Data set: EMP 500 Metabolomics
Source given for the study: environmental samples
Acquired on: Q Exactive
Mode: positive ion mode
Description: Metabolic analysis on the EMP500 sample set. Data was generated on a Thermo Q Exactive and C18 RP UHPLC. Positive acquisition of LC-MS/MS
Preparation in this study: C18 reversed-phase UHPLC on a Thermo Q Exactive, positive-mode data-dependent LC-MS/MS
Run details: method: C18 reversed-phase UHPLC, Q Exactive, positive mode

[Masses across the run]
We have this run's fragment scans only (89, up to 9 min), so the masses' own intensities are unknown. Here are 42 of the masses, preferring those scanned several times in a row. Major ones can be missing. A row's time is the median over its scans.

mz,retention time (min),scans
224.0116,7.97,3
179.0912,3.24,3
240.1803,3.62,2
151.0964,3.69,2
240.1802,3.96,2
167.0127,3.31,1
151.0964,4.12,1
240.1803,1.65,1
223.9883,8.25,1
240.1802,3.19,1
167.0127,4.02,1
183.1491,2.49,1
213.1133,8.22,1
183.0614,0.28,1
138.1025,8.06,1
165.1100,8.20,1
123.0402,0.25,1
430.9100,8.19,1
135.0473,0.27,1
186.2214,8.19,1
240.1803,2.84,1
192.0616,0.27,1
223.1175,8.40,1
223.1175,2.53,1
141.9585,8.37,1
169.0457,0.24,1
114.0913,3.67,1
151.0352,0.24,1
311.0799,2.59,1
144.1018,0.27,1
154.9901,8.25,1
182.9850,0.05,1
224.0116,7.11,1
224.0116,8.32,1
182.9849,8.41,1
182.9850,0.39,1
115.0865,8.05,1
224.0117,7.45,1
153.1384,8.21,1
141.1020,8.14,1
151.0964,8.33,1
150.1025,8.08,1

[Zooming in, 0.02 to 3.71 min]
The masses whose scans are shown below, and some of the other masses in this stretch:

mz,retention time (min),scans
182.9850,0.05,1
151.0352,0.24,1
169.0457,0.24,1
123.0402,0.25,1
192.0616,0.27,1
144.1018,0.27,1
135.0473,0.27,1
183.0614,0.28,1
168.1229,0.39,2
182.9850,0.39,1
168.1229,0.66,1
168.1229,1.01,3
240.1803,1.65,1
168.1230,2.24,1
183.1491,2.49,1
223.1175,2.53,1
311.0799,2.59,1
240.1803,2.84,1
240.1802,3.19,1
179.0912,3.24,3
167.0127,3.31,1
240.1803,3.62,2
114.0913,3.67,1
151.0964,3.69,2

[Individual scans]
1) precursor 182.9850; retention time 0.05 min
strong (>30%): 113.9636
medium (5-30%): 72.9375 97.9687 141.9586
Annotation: Likely inorganic or metal-containing ion. Confidence 0.80.

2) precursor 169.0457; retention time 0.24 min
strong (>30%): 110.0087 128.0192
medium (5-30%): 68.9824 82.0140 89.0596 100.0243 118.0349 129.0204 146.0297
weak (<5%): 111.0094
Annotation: Reads as magnesium adduct ion (MgC5H9N2O3+). Confidence 0.93.

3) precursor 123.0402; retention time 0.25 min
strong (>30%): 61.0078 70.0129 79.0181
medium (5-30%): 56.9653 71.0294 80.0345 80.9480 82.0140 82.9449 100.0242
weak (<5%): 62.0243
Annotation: Reads as magnesium adduct ion (MgC4H7N2O+). Confidence 0.75.

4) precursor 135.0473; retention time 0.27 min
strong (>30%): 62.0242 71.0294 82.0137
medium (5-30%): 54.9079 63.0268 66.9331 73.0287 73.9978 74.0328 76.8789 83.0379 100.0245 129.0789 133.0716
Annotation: Ion C5H11O2S+, likely [M+H]+ of C5H10O2S; structure open. Much of the strong signal is not assigned to this ion.

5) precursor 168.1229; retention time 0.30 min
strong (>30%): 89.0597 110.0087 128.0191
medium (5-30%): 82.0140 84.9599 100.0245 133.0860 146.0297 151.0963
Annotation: Tentatively Triethylene glycol, OCCOCCOCCO (C6H14O4, [M+NH4]+). Confidence 0.66. Class: Organooxygen compounds.
Fragment ions:
- 89.0597: C4H9O2+
- 133.0860: C6H13O3+
- 151.0963: C6H15O4+
Candidates for C6H14O4 [M+NH4]+, with the chance of each:
- Triethylene glycol, OCCOCCOCCO (0.66)
- 1-[1-(1-hydroxyethoxy)ethoxy]ethanol, CC(O)OC(C)OC(C)O (0.04)
- something else (0.30)

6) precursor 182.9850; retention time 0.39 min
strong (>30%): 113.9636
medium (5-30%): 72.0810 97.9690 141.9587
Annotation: Likely inorganic or metal-containing ion. Confidence 0.65.

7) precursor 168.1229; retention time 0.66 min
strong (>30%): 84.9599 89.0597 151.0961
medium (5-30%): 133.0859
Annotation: Tentatively Triethylene glycol, OCCOCCOCCO (C6H14O4, [M+NH4]+). Confidence 0.54. Class: Organooxygen compounds.
Fragment ions:
- 89.0597: C4H9O2+
- 133.0859: C6H13O3+
- 151.0961: C6H15O4+
Candidates for C6H14O4 [M+NH4]+, with the chance of each:
- Triethylene glycol, OCCOCCOCCO (0.54)
- something else (0.46)

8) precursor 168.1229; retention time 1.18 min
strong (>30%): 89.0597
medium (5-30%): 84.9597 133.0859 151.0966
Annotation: Tentatively Triethylene glycol, OCCOCCOCCO (C6H14O4, [M+NH4]+). Confidence 0.54. Class: Organooxygen compounds.
Fragment ions:
- 89.0597: C4H9O2+
- 133.0859: C6H13O3+
- 151.0966: C6H15O4+
Candidates for C6H14O4 [M+NH4]+, with the chance of each:
- Triethylene glycol, OCCOCCOCCO (0.54)
- something else (0.46)

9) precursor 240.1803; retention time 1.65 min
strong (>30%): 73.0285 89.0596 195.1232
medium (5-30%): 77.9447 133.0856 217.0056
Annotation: [M+NH4]+ of C10H22O5; a weak lead is 3,6,9,12-Tetraoxatetradecan-1-ol, CCOCCOCCOCCOCCO or something close to it. Confidence 0.52. Class: Organooxygen compounds.
Fragment ions:
- 73.0285: C3H5O2+
- 89.0596: C4H9O2+
- 195.1232: C8H19O5+
Candidates for C10H22O5 [M+NH4]+, with the chance of each:
- 3,6,9,12-Tetraoxatetradecan-1-ol, CCOCCOCCOCCOCCO (0.44)
- something else (0.56)

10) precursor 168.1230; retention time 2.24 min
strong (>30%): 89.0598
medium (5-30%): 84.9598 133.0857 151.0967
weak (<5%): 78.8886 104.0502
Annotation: [M+NH4]+ of C6H14O4; a weak lead is Triethylene glycol, OCCOCCOCCO or something close to it. Confidence 0.52. Class: Organooxygen compounds.
Fragment ions:
- 89.0598: C4H9O2+
- 133.0857: C6H13O3+
- 151.0967: C6H15O4+
Candidates for C6H14O4 [M+NH4]+, with the chance of each:
- Triethylene glycol, OCCOCCOCCO (0.47)
- something else (0.53)

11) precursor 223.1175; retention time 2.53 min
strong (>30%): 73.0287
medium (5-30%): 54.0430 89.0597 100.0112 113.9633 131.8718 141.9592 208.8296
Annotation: [M+H]+ of C9H18O6, probably 2-[2-[2-(2-hydroxyethoxy)ethoxy]ethoxy]ethyl formate, O=COCCOCCOCCOCCO. Confidence 0.70. Class: Carboxylic acids and derivatives.
Fragment ions:
- 73.0287: C3H5O2+
- 89.0597: C4H9O2+ (*CCOCCO)
Candidates for C9H18O6 [M+H]+, with the chance of each:
- 2-[2-[2-(2-hydroxyethoxy)ethoxy]ethoxy]ethyl formate, O=COCCOCCOCCOCCO (0.70)
- something else (0.30)

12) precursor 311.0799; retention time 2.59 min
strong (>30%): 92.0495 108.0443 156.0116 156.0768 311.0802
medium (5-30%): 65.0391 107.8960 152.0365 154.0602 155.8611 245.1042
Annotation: [M+H]+ of C12H14N4O4S, probably Sulfadimethoxine, COc1cc(NS(=O)(=O)c2ccc(N)cc2)nc(OC)n1. Confidence 0.77. Class: Benzene and substituted derivatives.
Fragment ions:
- 65.0391: C5H5+
- 92.0495: C6H6N+ (*c1ccc(N)cc1)
- 108.0443: C6H6NO+
- 154.0602: C6H8N3O2+ (*Nc1cc(OC)nc(OC)n1)
- 156.0116: C6H6NO2S+ (*S(=O)(=O)c1ccc(N)cc1)
- 156.0768: C6H10N3O2+ (*Nc1cc(OC)nc(OC)n1)
- 245.1042: C12H13N4O2+
- 311.0802: C12H15N4O4S+ (precursor)
Candidates for C12H14N4O4S [M+H]+, with the chance of each:
- Sulfadimethoxine, COc1cc(NS(=O)(=O)c2ccc(N)cc2)nc(OC)n1 (0.77)
- sulphamoprine, COc1cc(OC)nc(NS(=O)(=O)c2ccc(N)cc2)n1 (0.09)
- Sulfadoxine, COc1ncnc(NS(=O)(=O)c2ccc(N)cc2)c1OC (0.05)
- something else (0.09)

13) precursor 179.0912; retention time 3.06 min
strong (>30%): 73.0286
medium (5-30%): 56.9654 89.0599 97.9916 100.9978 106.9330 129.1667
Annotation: Best ion formula, uncertain: C7H15O5+. Confidence 0.63.
Fragment ions:
- 73.0286: C3H5O2+
- 89.0599: C4H9O2+
Candidates for C7H14O5 [M+H]+, with the chance of each:
- 2-[2-(2-hydroxyethoxy)ethoxy]ethyl formate, O=COCCOCCOCCO (0.40)
- something else (0.60)

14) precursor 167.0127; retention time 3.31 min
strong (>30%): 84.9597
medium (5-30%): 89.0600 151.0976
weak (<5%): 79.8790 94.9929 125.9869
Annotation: Likely inorganic or metal-containing ion. Confidence 0.80.

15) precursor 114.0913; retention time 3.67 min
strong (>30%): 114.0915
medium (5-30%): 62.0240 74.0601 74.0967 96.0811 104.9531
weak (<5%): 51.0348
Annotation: Ion C6H12NO+, likely [M+H]+ of C6H11NO; structure open. Confidence 0.90.
Fragment ions:
- 74.0601: C3H8NO+
- 96.0811: C6H10N+
- 114.0915: C6H12NO+ (precursor)
Candidates for C6H11NO [M+H]+, with the chance of each:
- 1-methyl-3-methylidenepyrrolidin-2-ol, C=C1CCN(C)C1O (0.20)
- 2-(but-3-ynylamino)ethanol, C#CCCNCCO (0.12)
- N-methyl-1-prop-1-en-2-yloxyethenamine, C=C(C)OC(=C)NC (0.04)
- something else (0.64)

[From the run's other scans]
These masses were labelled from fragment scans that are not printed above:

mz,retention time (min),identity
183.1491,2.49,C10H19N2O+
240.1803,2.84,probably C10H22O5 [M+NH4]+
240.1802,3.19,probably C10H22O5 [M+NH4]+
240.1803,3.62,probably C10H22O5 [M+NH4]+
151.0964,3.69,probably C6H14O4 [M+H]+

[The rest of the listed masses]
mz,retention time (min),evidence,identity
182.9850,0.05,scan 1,probably an inorganic or metal-containing ion
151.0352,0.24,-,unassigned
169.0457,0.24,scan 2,probably a magnesium adduct ion
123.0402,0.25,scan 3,probably a magnesium adduct ion
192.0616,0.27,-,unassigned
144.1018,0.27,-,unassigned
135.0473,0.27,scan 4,probably C5H10O2S [M+H]+ (the spectrum may be mixed)
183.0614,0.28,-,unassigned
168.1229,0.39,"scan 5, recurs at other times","tentatively Triethylene glycol, C6H14O4 [M+NH4]+, usually a lab contaminant (perhaps background, or a peak's tail)"
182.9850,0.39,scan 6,probably an inorganic or metal-containing ion
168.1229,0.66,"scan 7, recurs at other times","tentatively Triethylene glycol, C6H14O4 [M+NH4]+, usually a lab contaminant (perhaps background, or a peak's tail)"
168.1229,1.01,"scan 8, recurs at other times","tentatively Triethylene glycol, C6H14O4 [M+NH4]+, usually a lab contaminant (perhaps background, or a peak's tail)"
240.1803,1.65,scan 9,"tentatively 3,6,9,12-Tetraoxatetradecan-1-ol or an isomer, C10H22O5 [M+NH4]+, usually a lab contaminant"
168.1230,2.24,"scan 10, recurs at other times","tentatively Triethylene glycol or an isomer, C6H14O4 [M+NH4]+, usually a lab contaminant (perhaps background, or a peak's tail)"
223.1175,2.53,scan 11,"likely 2-[2-[2-(2-hydroxyethoxy)ethoxy]ethoxy]ethyl formate, C9H18O6 [M+H]+, usually a lab contaminant"
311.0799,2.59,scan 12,"likely Sulfadimethoxine, C12H14N4O4S [M+H]+, often an added standard"
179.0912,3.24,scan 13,tentatively C7H15O5+
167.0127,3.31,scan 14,probably an inorganic or metal-containing ion
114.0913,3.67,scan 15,probably C6H11NO [M+H]+